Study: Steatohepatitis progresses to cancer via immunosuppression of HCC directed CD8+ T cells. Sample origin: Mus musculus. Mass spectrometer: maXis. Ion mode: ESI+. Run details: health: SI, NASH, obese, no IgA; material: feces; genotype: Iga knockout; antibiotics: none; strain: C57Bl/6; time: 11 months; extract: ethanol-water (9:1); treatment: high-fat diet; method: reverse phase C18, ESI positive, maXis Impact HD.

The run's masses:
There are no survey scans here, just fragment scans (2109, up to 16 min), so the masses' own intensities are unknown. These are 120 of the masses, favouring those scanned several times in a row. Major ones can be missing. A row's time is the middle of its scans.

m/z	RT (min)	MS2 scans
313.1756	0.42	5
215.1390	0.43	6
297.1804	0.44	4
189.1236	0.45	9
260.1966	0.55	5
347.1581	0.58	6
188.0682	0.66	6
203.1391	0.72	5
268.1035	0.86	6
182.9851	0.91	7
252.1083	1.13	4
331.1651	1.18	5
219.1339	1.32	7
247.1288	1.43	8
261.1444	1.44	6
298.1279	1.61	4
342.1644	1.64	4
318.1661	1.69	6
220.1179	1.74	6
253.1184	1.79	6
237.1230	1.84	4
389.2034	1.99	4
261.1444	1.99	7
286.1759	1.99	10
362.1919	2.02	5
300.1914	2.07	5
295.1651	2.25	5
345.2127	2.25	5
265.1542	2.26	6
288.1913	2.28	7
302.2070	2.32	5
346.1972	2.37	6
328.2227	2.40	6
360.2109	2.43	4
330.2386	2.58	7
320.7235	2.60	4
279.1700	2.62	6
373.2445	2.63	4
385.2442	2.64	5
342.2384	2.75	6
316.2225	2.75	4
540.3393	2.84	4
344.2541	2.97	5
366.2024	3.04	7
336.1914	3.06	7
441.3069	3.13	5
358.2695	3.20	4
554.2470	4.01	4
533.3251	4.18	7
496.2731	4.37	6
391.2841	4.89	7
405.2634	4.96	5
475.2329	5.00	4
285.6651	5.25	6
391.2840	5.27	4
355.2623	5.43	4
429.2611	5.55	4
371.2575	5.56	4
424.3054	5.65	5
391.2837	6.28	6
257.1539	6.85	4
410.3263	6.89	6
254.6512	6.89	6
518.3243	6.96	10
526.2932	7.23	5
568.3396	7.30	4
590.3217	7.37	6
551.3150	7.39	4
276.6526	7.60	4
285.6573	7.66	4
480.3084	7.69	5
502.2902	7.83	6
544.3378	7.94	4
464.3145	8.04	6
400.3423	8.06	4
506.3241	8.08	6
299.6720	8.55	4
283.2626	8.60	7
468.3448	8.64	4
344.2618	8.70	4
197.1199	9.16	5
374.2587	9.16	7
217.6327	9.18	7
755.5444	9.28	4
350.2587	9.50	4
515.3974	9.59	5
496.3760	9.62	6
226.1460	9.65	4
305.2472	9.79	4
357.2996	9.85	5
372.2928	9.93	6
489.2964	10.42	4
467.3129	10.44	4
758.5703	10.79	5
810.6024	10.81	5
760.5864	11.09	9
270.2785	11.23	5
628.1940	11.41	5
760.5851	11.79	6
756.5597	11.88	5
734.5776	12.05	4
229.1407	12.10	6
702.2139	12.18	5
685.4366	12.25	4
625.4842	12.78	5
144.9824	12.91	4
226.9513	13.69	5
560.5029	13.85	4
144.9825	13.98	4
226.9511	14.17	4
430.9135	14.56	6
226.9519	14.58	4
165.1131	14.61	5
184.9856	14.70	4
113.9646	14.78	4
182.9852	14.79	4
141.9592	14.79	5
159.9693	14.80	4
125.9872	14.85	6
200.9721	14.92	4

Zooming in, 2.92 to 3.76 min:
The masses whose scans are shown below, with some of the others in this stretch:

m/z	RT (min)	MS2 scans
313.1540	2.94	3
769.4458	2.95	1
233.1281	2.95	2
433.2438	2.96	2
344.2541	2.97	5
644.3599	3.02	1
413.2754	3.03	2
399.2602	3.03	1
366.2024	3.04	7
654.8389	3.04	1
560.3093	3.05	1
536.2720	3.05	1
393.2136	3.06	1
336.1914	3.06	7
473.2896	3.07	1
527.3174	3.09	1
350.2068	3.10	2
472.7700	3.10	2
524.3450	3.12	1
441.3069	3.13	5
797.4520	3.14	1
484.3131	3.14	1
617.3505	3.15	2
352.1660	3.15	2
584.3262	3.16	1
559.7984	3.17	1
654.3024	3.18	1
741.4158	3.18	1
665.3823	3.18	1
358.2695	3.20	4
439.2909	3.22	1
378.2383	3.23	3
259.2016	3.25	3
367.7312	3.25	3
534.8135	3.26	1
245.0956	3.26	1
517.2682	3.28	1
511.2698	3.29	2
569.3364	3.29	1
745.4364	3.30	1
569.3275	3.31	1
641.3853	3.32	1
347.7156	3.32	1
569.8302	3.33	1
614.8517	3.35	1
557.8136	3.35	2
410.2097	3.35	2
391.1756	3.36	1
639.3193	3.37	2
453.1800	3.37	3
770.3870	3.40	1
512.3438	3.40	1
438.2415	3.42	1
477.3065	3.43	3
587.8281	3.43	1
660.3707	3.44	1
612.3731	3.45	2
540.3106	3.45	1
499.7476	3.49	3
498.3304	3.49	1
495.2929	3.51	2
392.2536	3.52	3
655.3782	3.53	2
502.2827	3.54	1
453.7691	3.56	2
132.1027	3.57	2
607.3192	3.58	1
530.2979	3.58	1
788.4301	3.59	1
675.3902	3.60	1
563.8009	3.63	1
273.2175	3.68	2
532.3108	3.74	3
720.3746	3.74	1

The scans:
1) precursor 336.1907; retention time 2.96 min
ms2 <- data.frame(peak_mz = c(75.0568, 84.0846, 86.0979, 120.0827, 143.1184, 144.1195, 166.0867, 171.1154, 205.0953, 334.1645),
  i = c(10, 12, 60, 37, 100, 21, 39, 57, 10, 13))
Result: Ion formula C17H26N3O4+; adduct and structure open. This scan alone may not settle the call.

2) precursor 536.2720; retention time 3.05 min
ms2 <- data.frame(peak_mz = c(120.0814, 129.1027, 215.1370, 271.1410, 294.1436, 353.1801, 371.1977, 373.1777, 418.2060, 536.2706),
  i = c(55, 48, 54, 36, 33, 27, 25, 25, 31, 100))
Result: Best ion formula, uncertain: C25H38N5O8+. Estimated probability 0.55.
Peak assignments: 120.0814 C8H10N+; 129.1027 C6H13N2O+; 371.1977 C21H27N2O4+ (loss of C4H11N3O4); 373.1777 C20H25N2O5+ (loss of C5H13N3O3); 418.2060 C17H30N4O8+•; 536.2706 precursor

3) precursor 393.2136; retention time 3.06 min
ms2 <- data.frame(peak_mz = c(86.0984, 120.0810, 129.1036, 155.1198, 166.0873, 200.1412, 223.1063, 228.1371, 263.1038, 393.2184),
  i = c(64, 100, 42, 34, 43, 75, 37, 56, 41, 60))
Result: Low-mass fragments fit 129.1036 C6H13N2O+, 120.0810 C8H10N+. Formula: undetermined. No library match.

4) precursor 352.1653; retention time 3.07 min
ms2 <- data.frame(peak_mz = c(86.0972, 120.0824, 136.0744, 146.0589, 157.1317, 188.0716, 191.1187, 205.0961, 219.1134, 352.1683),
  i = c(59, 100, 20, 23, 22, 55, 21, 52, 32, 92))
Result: Ion formula C20H22N3O3+; adduct and structure open.

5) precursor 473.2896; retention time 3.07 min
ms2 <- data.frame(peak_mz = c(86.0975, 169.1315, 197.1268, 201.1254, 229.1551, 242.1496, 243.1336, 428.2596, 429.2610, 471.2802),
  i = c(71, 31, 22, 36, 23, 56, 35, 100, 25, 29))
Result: Low-mass fragments fit 86.0975 C5H12N+. Formula: undetermined. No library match.

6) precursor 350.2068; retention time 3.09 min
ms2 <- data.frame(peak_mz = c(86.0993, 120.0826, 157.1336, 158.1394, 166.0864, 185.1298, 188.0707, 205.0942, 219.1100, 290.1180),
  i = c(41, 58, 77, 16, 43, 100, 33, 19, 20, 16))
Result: Likely formula C18H27N3O4 ([M+H]+, ion C18H28N3O4+). This scan alone may not settle the call. Estimated probability 0.80.
Peak assignments: 157.1336 C8H17N2O+ (loss of C10H11NO3); 166.0864 C9H12NO2+ (loss of C9H16N2O2); 185.1298 C9H17N2O2+ (loss of C9H11NO2); 188.0707 C11H10NO2+ (loss of C7H18N2O2)
Possible structures for C18H27N3O4 [M+H]+ (probability): Leu-Ala-Phe, CC(C)CC(N)C(=O)NC(C)C(=O)NC(Cc1ccccc1)C(=O)O (19%); Ala-Leu-Phe, CC(C)CC(NC(=O)C(C)N)C(=O)NC(Cc1ccccc1)C(=O)O (13%); Ala-Phe-Leu, CC(C)CC(NC(=O)C(Cc1ccccc1)NC(=O)C(C)N)C(=O)O (4%); Ile-Ala-Phe, CCC(C)C(N)C(=O)NC(C)C(=O)NC(Cc1ccccc1)C(=O)O (3%); Ala-Ile-Phe, CCC(C)C(NC(=O)C(C)N)C(=O)NC(Cc1ccccc1)C(=O)O (3%); none of these (58%)

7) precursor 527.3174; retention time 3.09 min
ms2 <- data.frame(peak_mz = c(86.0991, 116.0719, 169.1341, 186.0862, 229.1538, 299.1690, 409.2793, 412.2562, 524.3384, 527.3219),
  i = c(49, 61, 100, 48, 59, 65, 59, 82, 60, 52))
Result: Formula: undetermined. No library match.

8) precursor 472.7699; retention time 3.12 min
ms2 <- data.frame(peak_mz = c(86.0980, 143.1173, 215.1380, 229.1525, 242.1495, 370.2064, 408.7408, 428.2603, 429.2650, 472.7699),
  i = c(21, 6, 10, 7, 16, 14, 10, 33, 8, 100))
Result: Formula: undetermined. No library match.

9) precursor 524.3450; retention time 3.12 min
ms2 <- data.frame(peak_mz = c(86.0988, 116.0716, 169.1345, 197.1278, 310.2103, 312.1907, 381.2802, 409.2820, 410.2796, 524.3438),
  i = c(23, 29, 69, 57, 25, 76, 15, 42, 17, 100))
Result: Likely formula C26H45N5O6 ([M+H]+, ion C26H46N5O6+). Estimated probability 0.96. Class: Polypeptides.
Peak assignments: 116.0716 C5H10NO2+; 169.1345 C9H17N2O+; 197.1278 C8H15N5O+•; 310.2103 C11H28N5O5+; 381.2802 C24H35N3O+•; 409.2820 C21H37N4O4+ (loss of C5H9NO2); 524.3438 precursor
Possible structures for C26H45N5O6 [M+H]+ (probability): CC(C)CC(NC(=O)C(N)C(C)C)C(=O)N1CCCC1C(=O)NC(C(=O)N1CCCC1C(=O)O)C(C)C (9%); CCC(C)C(NC(=O)C(N)C(C)C)C(=O)N1CCCC1C(=O)NC(C(=O)N1CCCC1C(=O)O)C(C)C (in silico) (3%); none of these (88%)

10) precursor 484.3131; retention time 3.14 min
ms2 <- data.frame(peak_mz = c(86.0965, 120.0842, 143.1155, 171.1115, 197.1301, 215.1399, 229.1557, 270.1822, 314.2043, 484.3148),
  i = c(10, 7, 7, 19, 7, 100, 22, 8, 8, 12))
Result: Best ion formula, uncertain: C23H42N5O6+. Estimated probability 0.71.
Peak assignments: 86.0965 C5H12N+; 197.1301 C10H17N2O2+; 215.1399 C10H19N2O3+; 229.1557 C11H21N2O3+; 270.1822 C13H24N3O3+; 314.2043 C10H28N5O6+ (loss of C13H14); 484.3148 precursor
Possible structures for C23H41N5O6 [M+H]+ (probability): CCC(C)C(NC(=O)CN)C(=O)NC(C(=O)N1CCCC1C(=O)NC(C(=O)O)C(C)C)C(C)C (in silico) (4%); CC(N)C(=O)NC(C(=O)NC(C(=O)N1CCCC1C(=O)NC(C(=O)O)C(C)C)C(C)C)C(C)C (in silico) (3%); CCC(C)C(NC(=O)C(CCCCN)NC=O)C(=O)N1CCCC1C(=O)NC(C(=O)O)C(C)C (in silico) (3%); none of these (90%)

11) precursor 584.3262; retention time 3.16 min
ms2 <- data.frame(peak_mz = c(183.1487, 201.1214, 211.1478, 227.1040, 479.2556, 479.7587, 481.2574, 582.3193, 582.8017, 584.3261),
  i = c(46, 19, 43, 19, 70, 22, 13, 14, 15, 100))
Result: Formula: undetermined. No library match.

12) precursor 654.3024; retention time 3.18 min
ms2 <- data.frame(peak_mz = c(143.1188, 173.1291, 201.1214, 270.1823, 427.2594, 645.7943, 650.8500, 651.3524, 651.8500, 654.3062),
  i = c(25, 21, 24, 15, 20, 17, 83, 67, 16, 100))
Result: Low-mass fragments fit 143.1188 C7H15N2O+. Formula: undetermined. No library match.

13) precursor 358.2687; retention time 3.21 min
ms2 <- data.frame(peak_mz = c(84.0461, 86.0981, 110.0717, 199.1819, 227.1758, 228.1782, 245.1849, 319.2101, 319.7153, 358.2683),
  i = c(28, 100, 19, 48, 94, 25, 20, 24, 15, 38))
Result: Ion formula C18H36N3O4+; adduct and structure open. This scan alone may not settle the call.

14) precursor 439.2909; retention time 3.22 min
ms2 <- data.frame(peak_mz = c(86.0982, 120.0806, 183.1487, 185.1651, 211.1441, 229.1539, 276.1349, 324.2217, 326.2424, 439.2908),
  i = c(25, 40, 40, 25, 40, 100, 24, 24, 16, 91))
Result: Best ion formula, uncertain: C22H39N4O5+.

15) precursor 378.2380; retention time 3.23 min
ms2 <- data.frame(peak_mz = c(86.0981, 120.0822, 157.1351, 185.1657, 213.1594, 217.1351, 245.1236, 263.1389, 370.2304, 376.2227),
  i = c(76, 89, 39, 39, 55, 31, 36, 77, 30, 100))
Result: Best ion formula, uncertain: C20H32N3O4+.

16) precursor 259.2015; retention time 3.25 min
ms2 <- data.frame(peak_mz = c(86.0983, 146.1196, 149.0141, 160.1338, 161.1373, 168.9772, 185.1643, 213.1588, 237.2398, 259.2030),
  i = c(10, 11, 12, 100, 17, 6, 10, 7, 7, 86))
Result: Likely formula C13H26N2O3 ([M+H]+, ion C13H27N2O3+). This scan alone may not settle the call. Estimated probability 0.86.
Peak assignments: 160.1338 C8H18NO2+ (loss of C5H9NO); 259.2030 precursor
Possible structures for C13H26N2O3 [M+H]+ (probability): Leu-leu-ome, COC(=O)C(CC(C)C)NC(=O)C(N)CC(C)C (14%); CCC(C)C(NC(=O)C(N)CC(C)C)C(=O)OC (in silico) (4%); methyl 2-(3-isopentylureido)-3-methylpentanoate, CCC(C)C(NC(=O)NCCC(C)C)C(=O)OC (3%); none of these (79%)

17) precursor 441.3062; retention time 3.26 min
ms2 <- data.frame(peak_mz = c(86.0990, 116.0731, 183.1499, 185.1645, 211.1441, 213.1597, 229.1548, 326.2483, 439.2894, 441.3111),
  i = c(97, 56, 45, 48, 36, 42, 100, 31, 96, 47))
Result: Best ion formula, uncertain: C22H41N4O5+. This scan alone may not settle the call.

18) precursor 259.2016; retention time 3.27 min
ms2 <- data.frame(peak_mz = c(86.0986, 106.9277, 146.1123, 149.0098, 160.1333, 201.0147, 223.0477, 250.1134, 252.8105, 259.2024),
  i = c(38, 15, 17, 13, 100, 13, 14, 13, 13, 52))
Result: Best ion formula, uncertain: C13H27N2O3+.

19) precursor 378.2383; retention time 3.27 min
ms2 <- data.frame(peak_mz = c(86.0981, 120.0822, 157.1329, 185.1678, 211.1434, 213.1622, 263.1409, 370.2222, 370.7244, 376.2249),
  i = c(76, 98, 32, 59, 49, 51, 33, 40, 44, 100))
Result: Best ion formula, uncertain: C20H32N3O4+.

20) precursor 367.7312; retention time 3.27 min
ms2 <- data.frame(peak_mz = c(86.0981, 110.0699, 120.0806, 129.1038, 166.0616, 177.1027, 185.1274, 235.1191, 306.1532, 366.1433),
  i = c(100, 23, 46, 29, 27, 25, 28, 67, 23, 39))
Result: Low-mass fragments fit 120.0806 C8H10N+. Formula: undetermined. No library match.

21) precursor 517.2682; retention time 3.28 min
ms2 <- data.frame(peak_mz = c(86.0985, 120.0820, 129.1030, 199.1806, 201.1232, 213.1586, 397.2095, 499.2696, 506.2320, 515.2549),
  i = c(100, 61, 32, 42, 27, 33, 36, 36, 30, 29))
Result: Low-mass fragments fit 129.1030 C6H13N2O+, 120.0820 C8H10N+. Formula: undetermined. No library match.

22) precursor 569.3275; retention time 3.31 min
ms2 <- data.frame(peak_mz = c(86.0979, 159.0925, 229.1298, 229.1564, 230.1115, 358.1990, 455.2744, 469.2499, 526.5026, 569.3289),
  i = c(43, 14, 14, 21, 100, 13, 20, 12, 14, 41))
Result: Low-mass fragments fit 159.0925 C10H11N2+. Formula: undetermined. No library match.

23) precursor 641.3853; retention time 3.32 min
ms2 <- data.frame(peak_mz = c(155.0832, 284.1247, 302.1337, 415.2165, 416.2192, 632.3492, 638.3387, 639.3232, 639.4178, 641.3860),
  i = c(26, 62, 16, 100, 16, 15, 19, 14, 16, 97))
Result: Best ion formula, uncertain: C30H53N6O9+. Estimated probability 0.56.
Peak assignments: 284.1247 C12H18N3O5+; 415.2165 C13H31N6O9+; 641.3860 precursor
Possible structures for C30H52N6O9 [M+H]+ (probability): CCC(CC)NC(=O)NC(C(=O)N1CCCC(C(=O)NC)C1C(=O)NC(CC(=O)O)C(=O)NC(CC(C)C)C(=O)O)C(C)(C)C (11%); CCC(CC)C(=O)NC(CCCCN)C(=O)NC(CC(=O)N1CCCC1)C(=O)NC(CC(=O)O)C(=O)NC(CC(C)C)C(=O)O (9%); CCC(CC)NC(=O)NC(C(=O)NC(CC(=O)N1CCCC1)C(=O)NC(CC(=O)O)C(=O)NC(CC(C)C)C(=O)O)C(C)(C)C (9%); none of these (71%)

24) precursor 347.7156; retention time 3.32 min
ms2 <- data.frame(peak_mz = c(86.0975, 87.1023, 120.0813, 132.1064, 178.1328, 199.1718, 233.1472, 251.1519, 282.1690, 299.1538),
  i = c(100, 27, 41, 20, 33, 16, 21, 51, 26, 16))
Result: Low-mass fragments fit 120.0813 C8H10N+, 86.0975 C5H12N+. Formula: undetermined. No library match.

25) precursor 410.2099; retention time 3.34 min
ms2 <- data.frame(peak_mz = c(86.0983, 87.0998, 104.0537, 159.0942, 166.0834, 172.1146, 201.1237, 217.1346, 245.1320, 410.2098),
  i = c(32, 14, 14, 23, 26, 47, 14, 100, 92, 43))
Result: Likely formula C20H31N3O4S ([M+H]+, ion C20H32N3O4S+). Estimated probability 0.79.
Peak assignments: 104.0537 C4H10NS+; 166.0834 C4H12N3O4+; 201.1237 C9H17N2O3+; 217.1346 C13H17N2O+ (loss of C7H15NO3S); 245.1320 C11H21N2O2S+ (loss of C9H11NO2); 410.2098 precursor
Possible structures for C20H31N3O4S [M+H]+ (probability): Met-Leu-Phe acetate salt, CSCCC(N)C(=O)NC(CC(C)C)C(=O)NC(Cc1ccccc1)C(=O)O (21%); Leu-Met-Phe, CSCCC(NC(=O)C(N)CC(C)C)C(=O)NC(Cc1ccccc1)C(=O)O (18%); Met-Ile-Phe, CCC(C)C(NC(=O)C(N)CCSC)C(=O)NC(Cc1ccccc1)C(=O)O (11%); Ile-Met-Phe, CCC(C)C(N)C(=O)NC(CCSC)C(=O)NC(Cc1ccccc1)C(=O)O (9%); none of these (41%)

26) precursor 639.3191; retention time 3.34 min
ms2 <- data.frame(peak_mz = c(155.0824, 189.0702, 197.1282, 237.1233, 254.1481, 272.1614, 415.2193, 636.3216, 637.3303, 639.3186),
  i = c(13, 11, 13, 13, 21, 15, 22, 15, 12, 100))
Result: Low-mass fragments fit 155.0824 C7H11N2O2+. Formula: undetermined. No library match.

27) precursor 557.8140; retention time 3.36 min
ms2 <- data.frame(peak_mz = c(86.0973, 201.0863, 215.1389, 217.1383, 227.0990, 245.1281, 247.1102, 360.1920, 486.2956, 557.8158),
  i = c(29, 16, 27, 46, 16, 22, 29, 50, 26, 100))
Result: Low-mass fragments fit 86.0973 C5H12N+. Formula: undetermined. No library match.

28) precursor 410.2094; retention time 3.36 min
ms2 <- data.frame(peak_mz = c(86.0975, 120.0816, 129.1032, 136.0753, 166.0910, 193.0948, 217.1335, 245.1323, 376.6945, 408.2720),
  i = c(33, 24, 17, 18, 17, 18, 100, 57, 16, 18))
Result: Low-mass fragments fit 129.1032 C6H13N2O+, 120.0816 C8H10N+, 86.0975 C5H12N+. Formula: undetermined. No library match.

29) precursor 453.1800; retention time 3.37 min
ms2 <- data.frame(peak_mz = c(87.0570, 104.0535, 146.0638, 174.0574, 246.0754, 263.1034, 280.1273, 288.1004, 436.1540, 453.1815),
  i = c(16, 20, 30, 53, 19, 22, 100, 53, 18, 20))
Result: Likely formula C20H28N4O6S ([M+H]+, ion C20H29N4O6S+). Estimated probability 0.98. Class: Polypeptides.
Peak assignments: 104.0535 C4H10NS+; 146.0638 C6H12NOS+; 263.1034 C13H15N2O4+ (loss of C7H14N2O2S); 436.1540 C20H26N3O6S+ (loss of NH3); 453.1815 precursor
Possible structures for C20H28N4O6S [M+H]+ (probability): CSCCC(NC(C)=O)C(=O)NC(CC(N)=O)C(=O)NC(Cc1ccccc1)C(=O)O (in silico) (22%); none of these (78%)

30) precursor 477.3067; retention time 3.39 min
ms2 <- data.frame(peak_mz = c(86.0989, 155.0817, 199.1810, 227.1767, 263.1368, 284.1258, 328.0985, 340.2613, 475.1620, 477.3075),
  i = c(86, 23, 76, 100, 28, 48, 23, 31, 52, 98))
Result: Formula: undetermined. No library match.

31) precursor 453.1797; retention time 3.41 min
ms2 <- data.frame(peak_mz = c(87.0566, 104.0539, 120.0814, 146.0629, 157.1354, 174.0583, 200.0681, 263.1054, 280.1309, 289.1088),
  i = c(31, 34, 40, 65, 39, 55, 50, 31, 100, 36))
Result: Best ion formula, uncertain: C20H29N4O6S+. Estimated probability 0.80.
Peak assignments: 87.0566 C3H7N2O+; 104.0539 C4H10NS+; 120.0814 C8H10N+; 174.0583 C7H12NO2S+; 200.0681 C7H10N3O4+; 280.1309 C13H18N3O4+ (loss of C7H11NO2S)
Possible structures for C20H28N4O6S [M+H]+ (probability): CSCCC(NC(C)=O)C(=O)NC(CC(N)=O)C(=O)NC(Cc1ccccc1)C(=O)O (in silico) (9%); CSCCC(NC(C)=O)C(=O)NC(Cc1ccccc1)C(=O)NC(CC(N)=O)C(=O)O (in silico) (6%); CSCCC(NC(C)=O)C(=O)NC(CC(=O)O)C(=O)NC(Cc1ccccc1)C(N)=O (4%); none of these (81%)

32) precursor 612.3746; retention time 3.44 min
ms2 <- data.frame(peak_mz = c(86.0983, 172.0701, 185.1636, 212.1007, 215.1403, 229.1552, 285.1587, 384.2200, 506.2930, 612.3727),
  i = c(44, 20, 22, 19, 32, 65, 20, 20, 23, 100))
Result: Likely formula C28H49N7O8 ([M+H]+, ion C28H50N7O8+). This scan alone may not settle the call. Estimated probability 0.84.
Peak assignments: 215.1403 C10H19N2O3+; 229.1552 C11H21N2O3+; 384.2200 C12H30N7O7+; 506.2930 C20H40N7O8+ (loss of C8H10); 612.3727 precursor

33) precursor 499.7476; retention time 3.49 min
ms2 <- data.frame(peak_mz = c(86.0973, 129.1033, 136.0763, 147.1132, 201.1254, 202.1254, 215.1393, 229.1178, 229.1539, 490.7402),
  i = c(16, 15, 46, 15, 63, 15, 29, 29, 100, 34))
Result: Low-mass fragments fit 147.1132 C6H15N2O2+, 136.0763 C8H10NO+, 129.1033 C6H13N2O+, 86.0973 C5H12N+. Formula: undetermined. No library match.

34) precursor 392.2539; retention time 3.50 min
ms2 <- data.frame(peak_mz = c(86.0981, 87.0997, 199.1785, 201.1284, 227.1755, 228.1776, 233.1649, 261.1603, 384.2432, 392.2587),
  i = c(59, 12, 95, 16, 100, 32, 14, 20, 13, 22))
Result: Ion formula C21H34N3O4+; adduct and structure open. This scan alone may not settle the call.

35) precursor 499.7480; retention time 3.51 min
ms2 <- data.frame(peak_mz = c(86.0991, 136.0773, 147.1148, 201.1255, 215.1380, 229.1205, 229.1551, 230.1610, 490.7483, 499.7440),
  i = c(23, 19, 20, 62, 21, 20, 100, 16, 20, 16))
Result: Formula: undetermined. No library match.

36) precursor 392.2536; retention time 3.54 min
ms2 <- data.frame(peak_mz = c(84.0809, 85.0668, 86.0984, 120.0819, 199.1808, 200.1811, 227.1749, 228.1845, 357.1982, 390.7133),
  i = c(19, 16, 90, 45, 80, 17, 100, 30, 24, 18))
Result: Likely formula C21H33N3O4 ([M+H]+, ion C21H34N3O4+).

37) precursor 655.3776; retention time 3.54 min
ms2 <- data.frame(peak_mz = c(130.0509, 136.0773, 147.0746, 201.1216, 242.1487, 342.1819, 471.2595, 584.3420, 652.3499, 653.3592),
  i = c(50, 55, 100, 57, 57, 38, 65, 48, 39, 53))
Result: Low-mass fragments fit 130.0509 C5H8NO3+. Formula: undetermined. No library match.

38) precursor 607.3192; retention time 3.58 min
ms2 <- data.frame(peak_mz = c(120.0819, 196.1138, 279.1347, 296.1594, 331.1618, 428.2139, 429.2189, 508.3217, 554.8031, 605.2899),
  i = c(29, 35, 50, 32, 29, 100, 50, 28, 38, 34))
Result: Low-mass fragments fit 120.0819 C8H10N+. Formula: undetermined. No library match.

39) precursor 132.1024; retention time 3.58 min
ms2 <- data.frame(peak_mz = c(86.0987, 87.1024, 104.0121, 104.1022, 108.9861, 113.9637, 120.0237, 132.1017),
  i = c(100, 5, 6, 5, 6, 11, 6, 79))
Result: Ion formula C6H14NO2+; adduct and structure open. This scan alone may not settle the call.

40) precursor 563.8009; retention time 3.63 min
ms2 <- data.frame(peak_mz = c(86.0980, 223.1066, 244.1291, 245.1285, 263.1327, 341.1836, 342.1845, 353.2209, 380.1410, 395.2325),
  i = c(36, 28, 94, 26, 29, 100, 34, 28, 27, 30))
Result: Formula: undetermined. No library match.

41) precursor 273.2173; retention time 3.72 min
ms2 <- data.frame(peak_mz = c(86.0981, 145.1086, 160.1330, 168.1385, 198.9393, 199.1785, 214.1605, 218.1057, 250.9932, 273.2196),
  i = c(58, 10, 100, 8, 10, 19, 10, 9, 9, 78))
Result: Best ion formula, uncertain: C14H29N2O3+. Estimated probability 0.55. Class: Carboxylic acids and derivatives.
Peak assignments: 160.1330 C8H18NO2+ (loss of C6H11NO); 168.1385 C10H18NO+ (loss of C4H11NO2); 273.2196 precursor

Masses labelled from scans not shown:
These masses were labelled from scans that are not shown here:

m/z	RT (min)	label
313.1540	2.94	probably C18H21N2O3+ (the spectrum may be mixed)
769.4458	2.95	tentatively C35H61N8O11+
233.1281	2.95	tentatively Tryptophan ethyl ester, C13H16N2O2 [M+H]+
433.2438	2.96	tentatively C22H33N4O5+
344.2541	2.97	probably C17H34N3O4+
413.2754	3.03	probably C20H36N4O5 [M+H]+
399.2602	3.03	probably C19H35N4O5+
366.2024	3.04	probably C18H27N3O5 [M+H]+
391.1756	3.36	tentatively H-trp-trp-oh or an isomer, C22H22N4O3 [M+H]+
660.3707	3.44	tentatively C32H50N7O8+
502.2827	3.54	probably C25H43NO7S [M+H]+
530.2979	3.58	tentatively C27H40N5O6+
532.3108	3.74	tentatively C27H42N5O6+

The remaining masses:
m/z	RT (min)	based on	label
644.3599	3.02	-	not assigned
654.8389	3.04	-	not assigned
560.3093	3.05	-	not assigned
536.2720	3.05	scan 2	tentatively C25H38N5O8+
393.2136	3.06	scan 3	not assigned
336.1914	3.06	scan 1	probably C17H26N3O4+
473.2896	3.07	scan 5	not assigned
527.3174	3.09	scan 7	not assigned
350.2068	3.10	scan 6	probably C18H27N3O4 [M+H]+
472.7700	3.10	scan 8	not assigned
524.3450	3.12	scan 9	probably C26H45N5O6 [M+H]+
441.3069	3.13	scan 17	tentatively C22H41N4O5+
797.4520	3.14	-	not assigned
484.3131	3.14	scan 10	tentatively C23H42N5O6+
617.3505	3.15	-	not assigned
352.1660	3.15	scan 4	probably C20H22N3O3+
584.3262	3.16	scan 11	not assigned
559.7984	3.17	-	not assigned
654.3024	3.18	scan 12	not assigned
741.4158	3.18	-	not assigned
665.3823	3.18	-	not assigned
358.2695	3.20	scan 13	probably C18H36N3O4+
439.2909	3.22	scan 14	tentatively C22H39N4O5+
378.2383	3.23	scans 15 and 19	tentatively C20H32N3O4+
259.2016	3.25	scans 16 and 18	probably C13H26N2O3 [M+H]+
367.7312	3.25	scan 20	not assigned
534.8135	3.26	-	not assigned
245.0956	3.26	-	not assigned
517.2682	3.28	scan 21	not assigned
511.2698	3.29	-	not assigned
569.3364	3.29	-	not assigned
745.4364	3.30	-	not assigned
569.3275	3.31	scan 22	not assigned
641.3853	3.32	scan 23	tentatively C30H53N6O9+
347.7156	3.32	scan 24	not assigned
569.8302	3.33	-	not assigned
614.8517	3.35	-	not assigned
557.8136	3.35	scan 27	not assigned
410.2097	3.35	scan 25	probably C20H31N3O4S [M+H]+
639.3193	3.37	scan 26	not assigned
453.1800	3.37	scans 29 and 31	probably C20H28N4O6S [M+H]+
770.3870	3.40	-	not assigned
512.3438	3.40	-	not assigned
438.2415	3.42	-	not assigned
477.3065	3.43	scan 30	not assigned
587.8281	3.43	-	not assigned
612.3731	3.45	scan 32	probably C28H49N7O8 [M+H]+
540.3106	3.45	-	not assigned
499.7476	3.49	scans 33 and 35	not assigned
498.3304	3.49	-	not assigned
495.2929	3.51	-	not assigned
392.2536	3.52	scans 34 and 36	probably C21H33N3O4 [M+H]+
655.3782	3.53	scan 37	not assigned
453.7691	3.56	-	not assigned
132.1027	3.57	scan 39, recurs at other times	probably C6H14NO2+ (perhaps background, or a peak's tail)
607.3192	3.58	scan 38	not assigned
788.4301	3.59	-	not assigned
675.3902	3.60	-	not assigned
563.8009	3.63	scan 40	not assigned
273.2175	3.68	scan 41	tentatively C14H29N2O3+
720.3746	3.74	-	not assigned